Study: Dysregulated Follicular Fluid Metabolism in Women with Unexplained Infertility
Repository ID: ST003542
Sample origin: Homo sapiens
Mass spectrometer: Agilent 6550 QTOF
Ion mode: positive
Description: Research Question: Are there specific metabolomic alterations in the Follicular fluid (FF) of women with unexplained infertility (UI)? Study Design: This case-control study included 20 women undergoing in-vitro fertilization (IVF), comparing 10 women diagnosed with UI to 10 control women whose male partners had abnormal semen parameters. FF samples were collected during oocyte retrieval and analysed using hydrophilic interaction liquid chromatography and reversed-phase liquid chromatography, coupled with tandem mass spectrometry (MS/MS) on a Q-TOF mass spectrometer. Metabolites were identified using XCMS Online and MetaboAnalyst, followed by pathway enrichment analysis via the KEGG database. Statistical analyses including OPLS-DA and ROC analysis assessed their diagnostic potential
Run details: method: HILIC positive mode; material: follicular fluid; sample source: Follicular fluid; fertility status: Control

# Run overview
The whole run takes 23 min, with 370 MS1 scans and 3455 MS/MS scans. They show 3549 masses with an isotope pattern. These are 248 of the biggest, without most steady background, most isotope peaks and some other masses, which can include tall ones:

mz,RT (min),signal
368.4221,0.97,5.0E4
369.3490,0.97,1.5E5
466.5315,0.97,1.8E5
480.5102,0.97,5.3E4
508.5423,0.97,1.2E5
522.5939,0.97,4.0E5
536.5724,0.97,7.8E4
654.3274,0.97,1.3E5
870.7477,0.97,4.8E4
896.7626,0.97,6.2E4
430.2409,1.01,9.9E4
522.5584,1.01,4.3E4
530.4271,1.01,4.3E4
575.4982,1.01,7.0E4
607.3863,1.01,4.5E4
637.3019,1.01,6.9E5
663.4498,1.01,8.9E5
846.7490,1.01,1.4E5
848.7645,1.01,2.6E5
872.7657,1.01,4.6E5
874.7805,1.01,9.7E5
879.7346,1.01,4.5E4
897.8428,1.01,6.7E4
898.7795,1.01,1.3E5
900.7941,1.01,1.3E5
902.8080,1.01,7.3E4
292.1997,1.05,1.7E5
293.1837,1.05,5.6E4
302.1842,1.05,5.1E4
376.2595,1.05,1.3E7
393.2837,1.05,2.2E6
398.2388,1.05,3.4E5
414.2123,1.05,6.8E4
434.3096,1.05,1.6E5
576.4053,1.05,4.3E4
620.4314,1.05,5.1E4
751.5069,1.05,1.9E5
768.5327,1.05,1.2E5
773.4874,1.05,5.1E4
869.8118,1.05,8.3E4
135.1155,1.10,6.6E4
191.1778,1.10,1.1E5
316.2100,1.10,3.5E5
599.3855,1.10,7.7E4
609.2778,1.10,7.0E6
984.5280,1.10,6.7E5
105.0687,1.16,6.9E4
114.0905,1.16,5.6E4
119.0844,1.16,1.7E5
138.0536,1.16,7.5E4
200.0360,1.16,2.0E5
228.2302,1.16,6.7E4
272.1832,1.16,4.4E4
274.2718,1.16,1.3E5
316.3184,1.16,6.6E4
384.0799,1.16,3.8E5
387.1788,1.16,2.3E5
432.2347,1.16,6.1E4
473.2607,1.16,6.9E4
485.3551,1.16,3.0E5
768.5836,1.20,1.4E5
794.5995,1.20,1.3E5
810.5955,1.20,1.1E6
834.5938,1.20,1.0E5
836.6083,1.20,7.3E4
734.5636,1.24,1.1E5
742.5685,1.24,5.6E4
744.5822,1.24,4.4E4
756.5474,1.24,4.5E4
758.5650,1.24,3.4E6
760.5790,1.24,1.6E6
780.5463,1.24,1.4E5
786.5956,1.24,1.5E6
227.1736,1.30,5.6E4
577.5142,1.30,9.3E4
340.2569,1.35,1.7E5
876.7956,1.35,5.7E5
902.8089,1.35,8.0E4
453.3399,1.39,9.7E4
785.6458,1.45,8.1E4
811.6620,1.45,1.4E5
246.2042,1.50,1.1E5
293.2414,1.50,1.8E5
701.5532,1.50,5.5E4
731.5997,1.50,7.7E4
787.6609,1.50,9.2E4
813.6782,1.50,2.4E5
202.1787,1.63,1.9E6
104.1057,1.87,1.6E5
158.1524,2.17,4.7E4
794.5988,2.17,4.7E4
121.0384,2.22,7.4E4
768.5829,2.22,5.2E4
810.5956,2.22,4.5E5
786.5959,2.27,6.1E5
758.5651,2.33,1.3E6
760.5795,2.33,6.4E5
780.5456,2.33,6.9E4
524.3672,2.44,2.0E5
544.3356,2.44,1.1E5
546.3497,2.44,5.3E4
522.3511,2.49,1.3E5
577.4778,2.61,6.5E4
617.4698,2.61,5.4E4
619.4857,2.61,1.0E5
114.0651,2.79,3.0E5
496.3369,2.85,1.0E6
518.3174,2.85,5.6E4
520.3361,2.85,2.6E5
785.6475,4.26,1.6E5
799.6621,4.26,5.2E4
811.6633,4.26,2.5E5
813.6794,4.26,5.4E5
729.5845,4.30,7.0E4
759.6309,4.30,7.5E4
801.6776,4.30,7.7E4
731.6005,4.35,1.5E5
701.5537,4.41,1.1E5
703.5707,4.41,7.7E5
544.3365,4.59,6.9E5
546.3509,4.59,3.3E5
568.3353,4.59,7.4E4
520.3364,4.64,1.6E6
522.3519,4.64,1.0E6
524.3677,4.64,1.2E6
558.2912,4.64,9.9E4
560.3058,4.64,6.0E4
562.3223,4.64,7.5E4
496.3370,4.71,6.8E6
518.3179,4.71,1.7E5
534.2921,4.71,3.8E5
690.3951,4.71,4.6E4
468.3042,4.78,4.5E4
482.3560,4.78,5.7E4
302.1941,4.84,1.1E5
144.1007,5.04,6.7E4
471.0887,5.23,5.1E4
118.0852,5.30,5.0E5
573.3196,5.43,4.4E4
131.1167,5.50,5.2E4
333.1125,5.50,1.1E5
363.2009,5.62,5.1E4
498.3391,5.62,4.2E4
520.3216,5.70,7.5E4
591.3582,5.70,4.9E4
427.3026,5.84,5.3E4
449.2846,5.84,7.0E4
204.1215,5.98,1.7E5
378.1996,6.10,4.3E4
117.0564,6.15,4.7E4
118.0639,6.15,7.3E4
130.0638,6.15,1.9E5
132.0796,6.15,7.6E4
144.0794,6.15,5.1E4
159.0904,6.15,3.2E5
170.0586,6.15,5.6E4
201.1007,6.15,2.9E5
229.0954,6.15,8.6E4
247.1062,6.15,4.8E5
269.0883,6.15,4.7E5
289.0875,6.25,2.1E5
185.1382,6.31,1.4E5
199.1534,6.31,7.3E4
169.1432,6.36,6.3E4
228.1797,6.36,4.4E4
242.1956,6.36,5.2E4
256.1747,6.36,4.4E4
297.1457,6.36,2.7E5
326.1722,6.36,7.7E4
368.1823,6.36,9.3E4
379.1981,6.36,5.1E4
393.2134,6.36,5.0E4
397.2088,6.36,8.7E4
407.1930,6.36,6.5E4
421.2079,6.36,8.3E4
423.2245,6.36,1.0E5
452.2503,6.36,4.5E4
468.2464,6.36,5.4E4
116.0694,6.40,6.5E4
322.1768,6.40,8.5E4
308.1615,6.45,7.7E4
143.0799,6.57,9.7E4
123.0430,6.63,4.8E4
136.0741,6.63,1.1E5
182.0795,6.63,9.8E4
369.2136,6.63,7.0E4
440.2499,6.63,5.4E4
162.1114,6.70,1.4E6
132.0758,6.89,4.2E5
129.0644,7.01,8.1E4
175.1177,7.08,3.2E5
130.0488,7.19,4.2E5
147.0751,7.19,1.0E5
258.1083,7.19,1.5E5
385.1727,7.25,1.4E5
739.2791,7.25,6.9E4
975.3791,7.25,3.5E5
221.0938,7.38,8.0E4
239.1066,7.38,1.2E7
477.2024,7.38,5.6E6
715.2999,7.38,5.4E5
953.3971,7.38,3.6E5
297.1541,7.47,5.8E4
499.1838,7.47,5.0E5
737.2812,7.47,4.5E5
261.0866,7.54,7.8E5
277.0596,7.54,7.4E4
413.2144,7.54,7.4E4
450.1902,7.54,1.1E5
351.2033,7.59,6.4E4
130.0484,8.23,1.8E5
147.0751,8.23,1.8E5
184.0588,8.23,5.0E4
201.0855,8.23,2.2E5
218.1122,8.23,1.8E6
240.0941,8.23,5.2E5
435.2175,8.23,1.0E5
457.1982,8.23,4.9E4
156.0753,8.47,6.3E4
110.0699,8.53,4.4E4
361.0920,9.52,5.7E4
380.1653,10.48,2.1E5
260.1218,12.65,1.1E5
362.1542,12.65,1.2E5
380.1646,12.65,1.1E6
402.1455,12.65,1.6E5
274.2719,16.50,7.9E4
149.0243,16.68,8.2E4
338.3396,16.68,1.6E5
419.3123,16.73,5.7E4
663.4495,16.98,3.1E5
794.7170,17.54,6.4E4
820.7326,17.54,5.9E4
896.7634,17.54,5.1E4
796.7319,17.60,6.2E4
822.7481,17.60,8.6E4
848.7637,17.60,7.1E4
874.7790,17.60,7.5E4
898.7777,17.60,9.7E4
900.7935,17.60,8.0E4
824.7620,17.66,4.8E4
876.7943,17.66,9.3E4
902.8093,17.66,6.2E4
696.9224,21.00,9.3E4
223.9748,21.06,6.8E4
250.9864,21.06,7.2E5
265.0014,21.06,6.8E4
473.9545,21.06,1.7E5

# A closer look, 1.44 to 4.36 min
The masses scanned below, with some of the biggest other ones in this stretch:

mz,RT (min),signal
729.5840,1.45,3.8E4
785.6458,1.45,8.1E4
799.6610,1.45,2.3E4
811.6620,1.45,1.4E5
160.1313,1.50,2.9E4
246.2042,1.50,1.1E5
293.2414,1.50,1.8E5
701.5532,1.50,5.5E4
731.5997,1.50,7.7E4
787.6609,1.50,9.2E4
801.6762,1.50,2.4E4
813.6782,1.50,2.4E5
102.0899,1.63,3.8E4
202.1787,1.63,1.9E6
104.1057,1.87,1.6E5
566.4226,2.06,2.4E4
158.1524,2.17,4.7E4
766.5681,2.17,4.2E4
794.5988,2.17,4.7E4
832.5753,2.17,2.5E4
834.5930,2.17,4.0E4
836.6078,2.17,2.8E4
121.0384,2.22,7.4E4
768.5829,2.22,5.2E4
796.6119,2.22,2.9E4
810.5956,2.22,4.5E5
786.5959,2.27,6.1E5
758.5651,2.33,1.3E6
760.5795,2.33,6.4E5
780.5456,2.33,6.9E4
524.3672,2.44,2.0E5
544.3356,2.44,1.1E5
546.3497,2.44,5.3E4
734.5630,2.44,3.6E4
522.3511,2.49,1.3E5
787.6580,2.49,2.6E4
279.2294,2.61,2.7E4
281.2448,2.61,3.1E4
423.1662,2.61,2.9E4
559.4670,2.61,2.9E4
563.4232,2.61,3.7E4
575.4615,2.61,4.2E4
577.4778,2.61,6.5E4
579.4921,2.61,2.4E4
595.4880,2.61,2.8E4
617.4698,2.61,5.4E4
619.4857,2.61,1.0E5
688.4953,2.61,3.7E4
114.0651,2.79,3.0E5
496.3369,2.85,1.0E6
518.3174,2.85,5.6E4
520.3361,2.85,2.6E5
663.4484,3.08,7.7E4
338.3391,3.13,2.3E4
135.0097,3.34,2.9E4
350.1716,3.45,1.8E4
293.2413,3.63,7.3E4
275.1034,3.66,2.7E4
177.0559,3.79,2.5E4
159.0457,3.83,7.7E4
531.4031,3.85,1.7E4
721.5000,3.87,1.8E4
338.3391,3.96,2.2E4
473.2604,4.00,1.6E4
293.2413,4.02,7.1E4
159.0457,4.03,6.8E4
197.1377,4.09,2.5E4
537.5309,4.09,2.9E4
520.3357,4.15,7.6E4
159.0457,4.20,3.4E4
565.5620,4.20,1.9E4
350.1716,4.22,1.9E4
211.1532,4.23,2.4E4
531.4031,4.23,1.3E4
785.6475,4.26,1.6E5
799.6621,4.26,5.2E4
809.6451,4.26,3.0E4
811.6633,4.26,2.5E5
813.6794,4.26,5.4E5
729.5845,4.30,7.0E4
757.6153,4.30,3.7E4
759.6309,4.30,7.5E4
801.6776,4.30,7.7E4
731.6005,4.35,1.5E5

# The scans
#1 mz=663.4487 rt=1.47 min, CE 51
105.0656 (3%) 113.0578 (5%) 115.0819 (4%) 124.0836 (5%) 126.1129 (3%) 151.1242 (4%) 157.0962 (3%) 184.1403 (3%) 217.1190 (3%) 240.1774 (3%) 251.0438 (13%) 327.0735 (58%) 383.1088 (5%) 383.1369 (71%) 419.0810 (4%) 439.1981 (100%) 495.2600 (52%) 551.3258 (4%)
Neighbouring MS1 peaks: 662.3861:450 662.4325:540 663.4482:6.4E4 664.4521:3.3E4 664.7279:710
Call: Likely Tris(2,4-di-tert-butylphenyl)phosphate, CC(C)(C)c1ccc(OP(=O)(Oc2ccc(C(C)(C)C)cc2C(C)(C)C)Oc2ccc(C(C)(C)C)cc2C(C)(C)C)c(C(C)(C)C)c1 or a close isomer (C42H63O4P, [M+H]+). Likely class: Organic phosphoric acids and derivatives.
Candidates for C42H63O4P [M+H]+, with the chance of each: Tris(2,4-di-tert-butylphenyl)phosphate, CC(C)(C)c1ccc(OP(=O)(Oc2ccc(C(C)(C)C)cc2C(C)(C)C)Oc2ccc(C(C)(C)C)cc2C(C)(C)C)c(C(C)(C)C)c1 (41%); tris(3,5-ditert-butylphenyl) phosphate, CC(C)(C)c1cc(OP(=O)(Oc2cc(C(C)(C)C)cc(C(C)(C)C)c2)Oc2cc(C(C)(C)C)cc(C(C)(C)C)c2)cc(C(C)(C)C)c1 (3%); none of these (56%)
Annotated peaks: 495.2600 C30H40O4P+; 439.1981 C26H32O4P+; 383.1369 C22H24O4P+; 327.0735 C18H16O4P+; 251.0438 C12H12O4P+

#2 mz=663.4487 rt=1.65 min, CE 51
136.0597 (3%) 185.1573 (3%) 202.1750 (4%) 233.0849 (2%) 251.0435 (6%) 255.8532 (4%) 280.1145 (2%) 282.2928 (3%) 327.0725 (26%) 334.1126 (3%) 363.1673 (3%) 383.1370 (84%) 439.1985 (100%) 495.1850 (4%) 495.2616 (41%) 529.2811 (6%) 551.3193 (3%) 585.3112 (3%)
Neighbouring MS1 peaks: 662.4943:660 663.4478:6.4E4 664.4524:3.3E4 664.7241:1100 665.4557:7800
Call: Likely Tris(2,4-di-tert-butylphenyl)phosphate, CC(C)(C)c1ccc(OP(=O)(Oc2ccc(C(C)(C)C)cc2C(C)(C)C)Oc2ccc(C(C)(C)C)cc2C(C)(C)C)c(C(C)(C)C)c1 or a close isomer (C42H63O4P, [M+H]+).
Candidates for C42H63O4P [M+H]+, with the chance of each: Tris(2,4-di-tert-butylphenyl)phosphate, CC(C)(C)c1ccc(OP(=O)(Oc2ccc(C(C)(C)C)cc2C(C)(C)C)Oc2ccc(C(C)(C)C)cc2C(C)(C)C)c(C(C)(C)C)c1 (41%); tris(3,5-ditert-butylphenyl) phosphate, CC(C)(C)c1cc(OP(=O)(Oc2cc(C(C)(C)C)cc(C(C)(C)C)c2)Oc2cc(C(C)(C)C)cc(C(C)(C)C)c2)cc(C(C)(C)C)c1 (3%); none of these (56%)
Annotated peaks: 495.2616 C30H40O4P+; 439.1985 C26H32O4P+; 383.1370 C22H24O4P+; 251.0435 C12H12O4P+

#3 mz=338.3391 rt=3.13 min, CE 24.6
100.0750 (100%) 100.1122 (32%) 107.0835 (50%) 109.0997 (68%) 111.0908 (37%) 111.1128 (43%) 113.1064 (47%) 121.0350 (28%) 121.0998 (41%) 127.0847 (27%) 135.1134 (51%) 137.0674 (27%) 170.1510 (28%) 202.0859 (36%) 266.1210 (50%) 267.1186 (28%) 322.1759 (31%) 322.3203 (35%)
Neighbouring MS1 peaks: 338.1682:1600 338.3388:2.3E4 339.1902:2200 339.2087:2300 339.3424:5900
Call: Tentative composition C22H44NO+. Some main peaks are unassigned, so the spectrum may be mixed.

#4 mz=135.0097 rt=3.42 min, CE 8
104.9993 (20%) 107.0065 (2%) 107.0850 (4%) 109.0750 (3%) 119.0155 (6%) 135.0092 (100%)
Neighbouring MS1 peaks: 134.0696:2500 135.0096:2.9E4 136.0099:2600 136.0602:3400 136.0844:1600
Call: Neutral losses: CH2O to 104.9993.

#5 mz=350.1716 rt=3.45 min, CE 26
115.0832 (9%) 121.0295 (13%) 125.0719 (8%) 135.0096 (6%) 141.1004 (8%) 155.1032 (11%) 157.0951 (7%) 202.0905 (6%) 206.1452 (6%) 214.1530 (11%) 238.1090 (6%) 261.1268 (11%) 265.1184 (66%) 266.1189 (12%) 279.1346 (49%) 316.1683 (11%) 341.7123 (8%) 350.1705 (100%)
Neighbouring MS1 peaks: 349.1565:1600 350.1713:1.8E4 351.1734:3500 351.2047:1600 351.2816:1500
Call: Candidate ion formulas, none certain: C14H28N3O5S+, score 0.78. Top candidate: [M+H]+ of C14H27N3O5S. Under C14H28N3O5S+: fragments: 279.1346 C11H23N2O4S+, 265.1184 C10H21N2O4S+, 238.1090 C9H20NO4S+, 214.1530 C10H20N3O2+, 157.0951 C7H13N2O2+, 141.1004 C7H13N2O+, 135.0096 C4H7O3S+.

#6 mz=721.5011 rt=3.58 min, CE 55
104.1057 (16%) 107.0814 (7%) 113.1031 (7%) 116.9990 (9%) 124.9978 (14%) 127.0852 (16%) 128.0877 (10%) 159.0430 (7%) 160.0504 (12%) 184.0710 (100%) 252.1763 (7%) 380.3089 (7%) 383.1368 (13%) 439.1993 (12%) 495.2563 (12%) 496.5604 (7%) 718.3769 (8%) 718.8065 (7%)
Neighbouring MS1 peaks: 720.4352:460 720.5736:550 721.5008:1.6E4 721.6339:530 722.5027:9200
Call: Small ions: 127.0852 C6H11N2O+, 104.1057 C5H14NO+.

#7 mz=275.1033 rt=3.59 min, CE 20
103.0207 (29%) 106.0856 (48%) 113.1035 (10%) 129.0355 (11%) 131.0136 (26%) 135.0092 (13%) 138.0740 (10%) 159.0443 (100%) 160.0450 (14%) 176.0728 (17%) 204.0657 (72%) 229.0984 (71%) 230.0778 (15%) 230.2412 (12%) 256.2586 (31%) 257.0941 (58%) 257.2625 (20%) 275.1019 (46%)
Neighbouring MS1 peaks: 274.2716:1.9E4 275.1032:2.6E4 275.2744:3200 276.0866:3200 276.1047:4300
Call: Neutral losses: CH2O2 to 229.0984.

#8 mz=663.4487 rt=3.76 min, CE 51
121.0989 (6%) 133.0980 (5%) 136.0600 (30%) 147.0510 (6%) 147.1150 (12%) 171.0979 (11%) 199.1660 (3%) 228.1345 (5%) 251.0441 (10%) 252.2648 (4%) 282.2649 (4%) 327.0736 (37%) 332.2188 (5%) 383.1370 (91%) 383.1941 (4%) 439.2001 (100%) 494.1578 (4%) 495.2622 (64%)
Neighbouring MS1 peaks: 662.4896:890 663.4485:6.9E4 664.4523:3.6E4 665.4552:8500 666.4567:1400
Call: Composition C42H64O4P+; not identified further.

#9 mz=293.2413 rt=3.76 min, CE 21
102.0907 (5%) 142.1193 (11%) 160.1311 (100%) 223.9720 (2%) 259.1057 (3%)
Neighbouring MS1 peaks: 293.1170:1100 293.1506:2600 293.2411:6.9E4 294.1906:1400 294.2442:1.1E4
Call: Tentatively Edetol, CC(O)CN(CCN(CC(C)O)CC(C)O)CC(C)O (C14H32N2O4, [M+H]+). The call may need more than this one scan.
Candidates for C14H32N2O4 [M+H]+, with the chance of each: Edetol, CC(O)CN(CCN(CC(C)O)CC(C)O)CC(C)O (63%); none of these (37%)
Annotated peaks: 160.1311 C8H18NO2+; 102.0907 C5H12NO+

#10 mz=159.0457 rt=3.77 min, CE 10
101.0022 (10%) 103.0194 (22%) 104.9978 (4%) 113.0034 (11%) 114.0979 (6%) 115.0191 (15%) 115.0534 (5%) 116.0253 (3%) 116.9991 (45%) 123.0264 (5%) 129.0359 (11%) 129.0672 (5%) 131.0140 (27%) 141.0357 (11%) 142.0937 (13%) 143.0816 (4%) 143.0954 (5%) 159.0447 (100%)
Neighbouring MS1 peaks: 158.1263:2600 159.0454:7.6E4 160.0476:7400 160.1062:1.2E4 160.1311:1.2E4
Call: Neutral losses: C2H4 to 131.0140, CH2O to 129.0359, C3H6 to 116.9991, C2H6O to 113.0034.

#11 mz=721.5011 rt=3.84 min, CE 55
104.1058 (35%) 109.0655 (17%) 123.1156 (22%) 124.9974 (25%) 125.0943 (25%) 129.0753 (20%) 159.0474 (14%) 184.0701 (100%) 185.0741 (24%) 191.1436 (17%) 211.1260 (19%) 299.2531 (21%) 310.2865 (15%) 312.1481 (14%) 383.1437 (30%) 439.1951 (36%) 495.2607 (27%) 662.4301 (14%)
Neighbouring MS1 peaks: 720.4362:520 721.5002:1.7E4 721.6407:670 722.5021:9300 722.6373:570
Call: Small ions: 125.0943 C8H13O+, 123.1156 C9H15+, 104.1058 C5H14NO+.

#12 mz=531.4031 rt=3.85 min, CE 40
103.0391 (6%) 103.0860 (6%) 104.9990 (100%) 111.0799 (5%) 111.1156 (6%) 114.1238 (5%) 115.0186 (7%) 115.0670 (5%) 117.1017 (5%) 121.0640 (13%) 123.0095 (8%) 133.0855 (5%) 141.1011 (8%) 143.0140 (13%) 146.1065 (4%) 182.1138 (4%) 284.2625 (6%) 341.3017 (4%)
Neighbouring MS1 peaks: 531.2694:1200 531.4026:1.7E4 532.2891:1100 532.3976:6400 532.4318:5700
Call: Small ions: 141.1011 C7H13N2O+, 111.1156 C8H15+. Candidate ion formulas, none certain: C30H59O5S+, score 0.08.

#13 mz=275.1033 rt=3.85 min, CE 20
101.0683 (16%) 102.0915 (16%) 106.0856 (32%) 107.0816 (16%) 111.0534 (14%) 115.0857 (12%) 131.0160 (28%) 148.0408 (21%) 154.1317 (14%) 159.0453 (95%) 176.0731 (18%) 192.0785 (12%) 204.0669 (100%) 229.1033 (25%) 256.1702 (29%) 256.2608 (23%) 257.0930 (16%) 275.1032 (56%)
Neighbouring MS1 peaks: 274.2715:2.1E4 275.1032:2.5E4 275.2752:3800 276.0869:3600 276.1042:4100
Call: Neutral losses: H2O to 257.0930. Small ions: 115.0857 C5H11N2O+.

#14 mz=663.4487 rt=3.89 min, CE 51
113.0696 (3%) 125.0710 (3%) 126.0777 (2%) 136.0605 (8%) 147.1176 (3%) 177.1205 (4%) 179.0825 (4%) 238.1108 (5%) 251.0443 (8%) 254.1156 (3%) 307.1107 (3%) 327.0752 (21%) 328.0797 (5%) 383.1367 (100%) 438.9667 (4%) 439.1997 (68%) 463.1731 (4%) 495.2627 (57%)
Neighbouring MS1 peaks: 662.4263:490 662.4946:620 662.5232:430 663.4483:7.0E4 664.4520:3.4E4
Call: Likely Tris(2,4-di-tert-butylphenyl)phosphate, CC(C)(C)c1ccc(OP(=O)(Oc2ccc(C(C)(C)C)cc2C(C)(C)C)Oc2ccc(C(C)(C)C)cc2C(C)(C)C)c(C(C)(C)C)c1 or a close isomer (C42H63O4P, [M+H]+).

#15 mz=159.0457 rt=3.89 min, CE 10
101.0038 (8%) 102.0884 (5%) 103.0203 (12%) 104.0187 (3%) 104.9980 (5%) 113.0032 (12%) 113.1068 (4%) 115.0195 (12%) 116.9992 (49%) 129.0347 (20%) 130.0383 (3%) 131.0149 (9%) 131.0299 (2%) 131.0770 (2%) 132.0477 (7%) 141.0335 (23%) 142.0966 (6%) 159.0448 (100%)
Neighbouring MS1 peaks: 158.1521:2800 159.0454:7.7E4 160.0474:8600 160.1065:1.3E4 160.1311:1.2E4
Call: Neutral losses: C2H4 to 131.0149, CH2O to 129.0347, C3H6 to 116.9992, C2H6O to 113.0032.

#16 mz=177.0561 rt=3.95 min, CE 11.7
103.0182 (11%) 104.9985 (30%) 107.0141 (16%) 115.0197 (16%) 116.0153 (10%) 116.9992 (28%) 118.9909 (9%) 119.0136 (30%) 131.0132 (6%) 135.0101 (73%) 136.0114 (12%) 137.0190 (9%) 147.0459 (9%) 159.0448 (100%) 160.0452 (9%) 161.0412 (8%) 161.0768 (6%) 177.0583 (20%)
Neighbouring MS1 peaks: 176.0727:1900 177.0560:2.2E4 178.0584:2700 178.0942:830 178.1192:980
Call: Reads as aluminium adduct ion (AlC5H12NO4+).

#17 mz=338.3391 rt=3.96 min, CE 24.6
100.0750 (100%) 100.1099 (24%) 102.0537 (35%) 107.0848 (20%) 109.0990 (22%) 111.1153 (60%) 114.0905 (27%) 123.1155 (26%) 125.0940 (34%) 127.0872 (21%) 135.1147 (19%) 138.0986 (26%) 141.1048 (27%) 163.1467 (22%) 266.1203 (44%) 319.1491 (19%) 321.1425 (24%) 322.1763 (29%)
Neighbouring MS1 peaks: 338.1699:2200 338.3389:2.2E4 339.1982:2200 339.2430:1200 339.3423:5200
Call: Tentative composition C22H44NO+. Some main peaks are unassigned, so the spectrum may be mixed.

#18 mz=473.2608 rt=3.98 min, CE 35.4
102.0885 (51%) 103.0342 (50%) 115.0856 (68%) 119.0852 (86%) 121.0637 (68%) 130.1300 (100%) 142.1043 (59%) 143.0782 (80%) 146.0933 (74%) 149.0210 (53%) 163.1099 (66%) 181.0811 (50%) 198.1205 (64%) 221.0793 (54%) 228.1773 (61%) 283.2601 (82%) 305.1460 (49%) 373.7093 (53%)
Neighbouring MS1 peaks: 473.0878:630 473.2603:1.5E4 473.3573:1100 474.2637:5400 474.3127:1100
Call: Tentative composition C22H43NaO7P+. Another ion of the same compound would help confirm this.

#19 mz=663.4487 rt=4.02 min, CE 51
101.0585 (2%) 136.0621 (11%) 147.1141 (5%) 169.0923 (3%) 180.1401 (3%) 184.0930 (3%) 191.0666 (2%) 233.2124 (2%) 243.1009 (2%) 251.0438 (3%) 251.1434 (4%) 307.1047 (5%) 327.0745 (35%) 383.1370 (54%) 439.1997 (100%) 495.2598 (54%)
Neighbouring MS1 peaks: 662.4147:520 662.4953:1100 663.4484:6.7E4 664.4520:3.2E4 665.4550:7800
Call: Composition C42H64O4P+; not identified further.
Annotated peaks: 495.2598 C30H40O4P+; 383.1370 C22H24O4P+; 327.0745 C18H16O4P+

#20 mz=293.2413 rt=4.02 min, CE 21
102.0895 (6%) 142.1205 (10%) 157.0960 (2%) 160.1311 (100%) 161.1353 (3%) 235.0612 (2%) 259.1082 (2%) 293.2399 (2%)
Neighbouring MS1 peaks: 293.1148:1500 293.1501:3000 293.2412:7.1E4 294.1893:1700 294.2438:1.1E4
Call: Tentatively Edetol, CC(O)CN(CCN(CC(C)O)CC(C)O)CC(C)O (C14H32N2O4, [M+H]+).
Candidates for C14H32N2O4 [M+H]+, with the chance of each: Edetol, CC(O)CN(CCN(CC(C)O)CC(C)O)CC(C)O (53%); none of these (47%)
Annotated peaks: 293.2399 precursor; 160.1311 C8H18NO2+; 142.1205 C8H16NO+; 102.0895 C5H12NO+

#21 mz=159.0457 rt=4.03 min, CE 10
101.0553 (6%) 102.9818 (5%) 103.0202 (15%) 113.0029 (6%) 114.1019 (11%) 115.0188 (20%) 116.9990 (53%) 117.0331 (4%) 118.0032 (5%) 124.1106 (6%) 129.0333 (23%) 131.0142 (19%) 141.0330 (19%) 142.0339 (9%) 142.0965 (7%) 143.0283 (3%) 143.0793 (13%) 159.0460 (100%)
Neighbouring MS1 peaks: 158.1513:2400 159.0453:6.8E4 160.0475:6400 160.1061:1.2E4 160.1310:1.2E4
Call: Neutral losses: C2H4 to 131.0142, C3H6 to 116.9990, C2H6O to 113.0029.

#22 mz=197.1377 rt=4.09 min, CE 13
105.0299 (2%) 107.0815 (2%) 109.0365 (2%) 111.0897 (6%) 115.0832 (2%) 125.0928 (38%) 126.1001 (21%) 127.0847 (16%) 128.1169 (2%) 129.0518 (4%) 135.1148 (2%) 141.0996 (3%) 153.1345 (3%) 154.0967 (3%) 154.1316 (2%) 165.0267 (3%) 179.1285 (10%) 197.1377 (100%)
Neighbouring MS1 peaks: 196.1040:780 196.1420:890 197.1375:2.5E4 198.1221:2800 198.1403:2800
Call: Small ions: 128.1169 C6H14N3+, 127.0847 C6H11N2O+.

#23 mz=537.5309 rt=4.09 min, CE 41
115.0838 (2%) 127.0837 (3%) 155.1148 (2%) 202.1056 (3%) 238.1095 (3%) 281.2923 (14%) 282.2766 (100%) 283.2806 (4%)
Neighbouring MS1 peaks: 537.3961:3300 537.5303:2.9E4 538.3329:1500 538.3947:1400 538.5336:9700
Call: [M+H]+ of C34H68N2O2; a weak lead is N-[2-(hexadecanoylamino)ethyl]hexadecanamide, CCCCCCCCCCCCCCCC(=O)NCCNC(=O)CCCCCCCCCCCCCCC or something close to it. Likely class: Fatty Acyls.
Annotated peaks: 282.2766 C18H36NO+; 281.2923 C18H37N2+

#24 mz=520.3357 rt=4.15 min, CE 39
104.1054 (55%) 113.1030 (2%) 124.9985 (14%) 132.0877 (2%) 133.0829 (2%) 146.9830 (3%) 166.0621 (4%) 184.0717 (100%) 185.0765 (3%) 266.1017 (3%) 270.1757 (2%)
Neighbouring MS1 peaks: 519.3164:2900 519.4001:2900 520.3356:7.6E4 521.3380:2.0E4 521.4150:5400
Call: Likely formula C26H50NO7P ([M+H]+, ion C26H51NO7P+). Likely class: Glycerophospholipids.
Annotated peaks: 184.0717 C5H15NO4P+; 124.9985 C2H6O4P+; 104.1054 C5H14NO+

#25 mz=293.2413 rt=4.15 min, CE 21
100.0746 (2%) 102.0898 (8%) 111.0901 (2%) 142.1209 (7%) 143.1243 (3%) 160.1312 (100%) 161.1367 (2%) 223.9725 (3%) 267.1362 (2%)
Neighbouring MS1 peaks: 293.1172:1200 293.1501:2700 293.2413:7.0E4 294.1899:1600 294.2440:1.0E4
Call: Tentatively Edetol, CC(O)CN(CCN(CC(C)O)CC(C)O)CC(C)O (C14H32N2O4, [M+H]+).
Candidates for C14H32N2O4 [M+H]+, with the chance of each: Edetol, CC(O)CN(CCN(CC(C)O)CC(C)O)CC(C)O (52%); none of these (48%)
Annotated peaks: 160.1312 C8H18NO2+; 142.1209 C8H16NO+; 102.0898 C5H12NO+

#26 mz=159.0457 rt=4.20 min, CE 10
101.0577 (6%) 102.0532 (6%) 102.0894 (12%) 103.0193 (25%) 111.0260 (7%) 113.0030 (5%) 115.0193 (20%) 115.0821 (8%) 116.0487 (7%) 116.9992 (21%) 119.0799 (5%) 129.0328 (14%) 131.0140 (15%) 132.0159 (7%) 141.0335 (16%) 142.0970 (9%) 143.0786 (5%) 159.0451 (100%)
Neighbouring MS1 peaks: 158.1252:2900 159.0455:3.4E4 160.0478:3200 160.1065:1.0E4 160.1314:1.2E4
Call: Neutral losses: C2H4 to 131.0140, C3H6 to 116.9992, C2H6O to 113.0030.

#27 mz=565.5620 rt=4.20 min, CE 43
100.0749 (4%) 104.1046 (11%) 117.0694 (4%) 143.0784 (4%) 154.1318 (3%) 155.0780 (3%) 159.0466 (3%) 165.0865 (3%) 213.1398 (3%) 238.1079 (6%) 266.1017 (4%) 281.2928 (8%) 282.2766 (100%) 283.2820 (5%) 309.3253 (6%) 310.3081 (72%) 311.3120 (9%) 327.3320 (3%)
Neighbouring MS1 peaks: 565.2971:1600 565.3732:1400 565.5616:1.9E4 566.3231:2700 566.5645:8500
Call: [M+H]+ of C36H72N2O2; a weak lead is N-[2-(hexadecanoylamino)ethyl]octadecanamide, CCCCCCCCCCCCCCCCCC(=O)NCCNC(=O)CCCCCCCCCCCCCCC or something close to it. Likely class: Fatty Acyls.
Candidates for C36H72N2O2 [M+H]+, with the chance of each: N-[2-(hexadecanoylamino)ethyl]octadecanamide, CCCCCCCCCCCCCCCCCC(=O)NCCNC(=O)CCCCCCCCCCCCCCC (43%); none of these (57%)
Annotated peaks: 282.2766 C18H36NO+; 281.2928 C18H37N2+; 117.0694 C9H9+

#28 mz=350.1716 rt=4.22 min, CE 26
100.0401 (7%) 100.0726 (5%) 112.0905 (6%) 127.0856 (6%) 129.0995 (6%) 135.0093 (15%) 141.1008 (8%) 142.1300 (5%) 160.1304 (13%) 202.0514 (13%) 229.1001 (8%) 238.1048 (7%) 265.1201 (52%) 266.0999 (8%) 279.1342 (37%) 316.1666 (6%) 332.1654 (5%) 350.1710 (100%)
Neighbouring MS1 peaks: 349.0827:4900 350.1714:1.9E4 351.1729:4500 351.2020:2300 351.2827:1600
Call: Small ions: 141.1008 C7H13N2O+, 127.0856 C6H11N2O+.

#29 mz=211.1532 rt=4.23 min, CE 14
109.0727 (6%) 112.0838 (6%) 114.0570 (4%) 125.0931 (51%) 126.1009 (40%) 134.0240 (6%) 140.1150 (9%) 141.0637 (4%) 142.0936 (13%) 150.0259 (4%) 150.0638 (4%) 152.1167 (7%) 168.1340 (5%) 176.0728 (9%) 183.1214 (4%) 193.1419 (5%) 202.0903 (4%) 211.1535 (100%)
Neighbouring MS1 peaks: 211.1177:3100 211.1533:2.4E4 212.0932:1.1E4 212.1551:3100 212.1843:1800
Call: Small ions: 152.1167 C8H14N3+, 126.1009 C6H12N3+. Candidate ion formulas, none certain: C10H19N4O+, score 0.36.

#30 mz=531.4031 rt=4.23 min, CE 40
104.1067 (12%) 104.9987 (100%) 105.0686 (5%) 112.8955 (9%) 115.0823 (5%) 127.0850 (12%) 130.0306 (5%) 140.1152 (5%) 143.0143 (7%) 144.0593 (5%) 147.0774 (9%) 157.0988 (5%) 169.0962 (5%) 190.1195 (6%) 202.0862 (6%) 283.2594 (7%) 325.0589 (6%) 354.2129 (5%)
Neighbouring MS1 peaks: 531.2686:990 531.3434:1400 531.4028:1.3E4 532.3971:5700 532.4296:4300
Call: Small ions: 127.0850 C6H11N2O+, 105.0686 C8H9+.

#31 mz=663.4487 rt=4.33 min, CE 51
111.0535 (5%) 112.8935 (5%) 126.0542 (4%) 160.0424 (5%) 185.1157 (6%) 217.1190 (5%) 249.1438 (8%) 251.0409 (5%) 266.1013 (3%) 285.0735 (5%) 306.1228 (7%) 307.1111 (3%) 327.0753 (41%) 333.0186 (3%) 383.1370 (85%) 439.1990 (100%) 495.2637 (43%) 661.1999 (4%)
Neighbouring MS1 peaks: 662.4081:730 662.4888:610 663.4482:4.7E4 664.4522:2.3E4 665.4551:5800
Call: Likely Tris(2,4-di-tert-butylphenyl)phosphate, CC(C)(C)c1ccc(OP(=O)(Oc2ccc(C(C)(C)C)cc2C(C)(C)C)Oc2ccc(C(C)(C)C)cc2C(C)(C)C)c(C(C)(C)C)c1 or a close isomer (C42H63O4P, [M+H]+). Likely class: Organic phosphoric acids and derivatives.
Candidates for C42H63O4P [M+H]+, with the chance of each: Tris(2,4-di-tert-butylphenyl)phosphate, CC(C)(C)c1ccc(OP(=O)(Oc2ccc(C(C)(C)C)cc2C(C)(C)C)Oc2ccc(C(C)(C)C)cc2C(C)(C)C)c(C(C)(C)C)c1 (40%); tris(3,5-ditert-butylphenyl) phosphate, CC(C)(C)c1cc(OP(=O)(Oc2cc(C(C)(C)C)cc(C(C)(C)C)c2)Oc2cc(C(C)(C)C)cc(C(C)(C)C)c2)cc(C(C)(C)C)c1 (3%); none of these (57%)
Annotated peaks: 439.1990 C26H32O4P+; 383.1370 C22H24O4P+; 327.0753 C18H16O4P+

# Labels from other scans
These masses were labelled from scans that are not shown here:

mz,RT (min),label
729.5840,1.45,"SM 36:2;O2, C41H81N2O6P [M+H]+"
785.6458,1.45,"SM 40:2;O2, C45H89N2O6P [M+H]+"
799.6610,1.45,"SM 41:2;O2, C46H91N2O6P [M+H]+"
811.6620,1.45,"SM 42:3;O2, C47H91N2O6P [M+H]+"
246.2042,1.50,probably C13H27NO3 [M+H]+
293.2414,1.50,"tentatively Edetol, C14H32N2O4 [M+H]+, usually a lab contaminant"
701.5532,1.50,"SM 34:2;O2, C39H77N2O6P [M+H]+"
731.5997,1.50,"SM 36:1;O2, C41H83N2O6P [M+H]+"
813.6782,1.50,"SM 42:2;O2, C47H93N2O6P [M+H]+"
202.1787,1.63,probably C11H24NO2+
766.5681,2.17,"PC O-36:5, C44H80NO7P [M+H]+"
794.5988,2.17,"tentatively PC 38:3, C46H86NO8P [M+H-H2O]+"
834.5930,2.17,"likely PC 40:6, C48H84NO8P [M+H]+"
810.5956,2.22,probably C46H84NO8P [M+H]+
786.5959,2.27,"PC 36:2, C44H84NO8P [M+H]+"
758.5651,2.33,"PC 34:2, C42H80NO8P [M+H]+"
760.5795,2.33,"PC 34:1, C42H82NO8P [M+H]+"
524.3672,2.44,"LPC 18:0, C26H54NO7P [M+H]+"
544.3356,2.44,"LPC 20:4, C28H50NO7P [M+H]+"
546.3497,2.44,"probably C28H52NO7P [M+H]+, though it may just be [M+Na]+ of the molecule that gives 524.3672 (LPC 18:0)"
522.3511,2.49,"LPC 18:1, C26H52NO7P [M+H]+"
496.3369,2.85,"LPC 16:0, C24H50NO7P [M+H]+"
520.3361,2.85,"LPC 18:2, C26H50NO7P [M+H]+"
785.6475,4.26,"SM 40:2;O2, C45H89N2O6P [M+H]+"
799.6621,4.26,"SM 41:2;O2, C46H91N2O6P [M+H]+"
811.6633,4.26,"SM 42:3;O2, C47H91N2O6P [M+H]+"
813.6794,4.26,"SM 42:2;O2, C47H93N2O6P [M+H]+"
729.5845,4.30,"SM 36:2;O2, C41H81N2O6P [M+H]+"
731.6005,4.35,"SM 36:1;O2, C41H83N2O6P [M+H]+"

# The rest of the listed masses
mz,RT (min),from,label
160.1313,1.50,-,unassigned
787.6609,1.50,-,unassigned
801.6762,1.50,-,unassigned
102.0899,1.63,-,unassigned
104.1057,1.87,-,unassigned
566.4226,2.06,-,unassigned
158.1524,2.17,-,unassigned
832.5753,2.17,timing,probably [M+Na]+ of the molecule that gives 810.5956 (C46H84NO8P)
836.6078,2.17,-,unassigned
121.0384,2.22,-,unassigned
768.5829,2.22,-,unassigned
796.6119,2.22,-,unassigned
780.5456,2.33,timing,probably [M+Na]+ of the molecule that gives 758.5651 (PC 34:2)
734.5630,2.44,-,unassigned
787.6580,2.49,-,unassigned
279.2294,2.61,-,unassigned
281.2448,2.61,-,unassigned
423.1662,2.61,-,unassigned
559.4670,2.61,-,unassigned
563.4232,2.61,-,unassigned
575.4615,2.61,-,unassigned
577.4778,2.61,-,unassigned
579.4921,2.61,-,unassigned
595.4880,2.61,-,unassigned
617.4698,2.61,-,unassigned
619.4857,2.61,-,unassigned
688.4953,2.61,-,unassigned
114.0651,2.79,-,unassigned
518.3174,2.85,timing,probably [M+Na]+ of the molecule that gives 496.3369 (LPC 16:0)
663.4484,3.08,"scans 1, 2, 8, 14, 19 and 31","likely Tris(2,4-di-tert-butylphenyl)phosphate or an isomer, C42H63O4P [M+H]+, usually a lab contaminant"
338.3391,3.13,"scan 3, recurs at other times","tentatively C22H44NO+ (the spectrum may be mixed) (perhaps background, or a peak's tail)"
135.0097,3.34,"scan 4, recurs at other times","unassigned (perhaps background, or a peak's tail)"
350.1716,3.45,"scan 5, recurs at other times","unassigned (perhaps background, or a peak's tail)"
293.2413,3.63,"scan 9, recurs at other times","tentatively Edetol, C14H32N2O4 [M+H]+, usually a lab contaminant (perhaps background, or a peak's tail)"
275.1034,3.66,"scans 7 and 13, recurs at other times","unassigned (perhaps background, or a peak's tail)"
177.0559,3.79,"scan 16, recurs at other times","probably an aluminium adduct ion (perhaps background, or a peak's tail)"
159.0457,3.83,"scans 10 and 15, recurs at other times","unassigned (perhaps background, or a peak's tail)"
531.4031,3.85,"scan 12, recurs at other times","unassigned (perhaps background, or a peak's tail)"
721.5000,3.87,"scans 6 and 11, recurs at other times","unassigned (perhaps background, or a peak's tail)"
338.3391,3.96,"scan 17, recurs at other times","tentatively C22H44NO+ (the spectrum may be mixed) (perhaps background, or a peak's tail)"
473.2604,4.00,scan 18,tentatively C22H43NaO7P+
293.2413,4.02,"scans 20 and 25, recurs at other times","tentatively Edetol, C14H32N2O4 [M+H]+, usually a lab contaminant (perhaps background, or a peak's tail)"
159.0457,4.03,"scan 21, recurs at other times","unassigned (perhaps background, or a peak's tail)"
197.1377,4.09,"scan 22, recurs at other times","unassigned (perhaps background, or a peak's tail)"
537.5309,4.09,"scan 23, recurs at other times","tentatively N-[2-(hexadecanoylamino)ethyl]hexadecanamide or an isomer, C34H68N2O2 [M+H]+, usually a lab contaminant (perhaps background, or a peak's tail)"
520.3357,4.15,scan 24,probably C26H50NO7P [M+H]+
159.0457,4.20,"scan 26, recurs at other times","unassigned (perhaps background, or a peak's tail)"
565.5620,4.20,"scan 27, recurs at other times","tentatively N-[2-(hexadecanoylamino)ethyl]octadecanamide or an isomer, C36H72N2O2 [M+H]+, usually a lab contaminant (perhaps background, or a peak's tail)"
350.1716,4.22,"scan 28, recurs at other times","unassigned (perhaps background, or a peak's tail)"
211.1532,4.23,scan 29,unassigned
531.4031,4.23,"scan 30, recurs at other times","unassigned (perhaps background, or a peak's tail)"
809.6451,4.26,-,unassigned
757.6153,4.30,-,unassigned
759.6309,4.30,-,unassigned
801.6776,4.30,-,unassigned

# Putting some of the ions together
- At 2.22 min, 2 masses probably come from one molecule, C46H84NO8P: 810.5956 [M+H]+ and 832.5753 [M+Na]+.
- At 2.33 min, 2 masses probably come from one molecule, PC 34:2 (C42H80NO8P): 758.5651 [M+H]+ and 780.5456 [M+Na]+.
- At 2.85 min, 2 masses probably come from one molecule, LPC 16:0 (C24H50NO7P): 496.3369 [M+H]+ and 518.3174 [M+Na]+.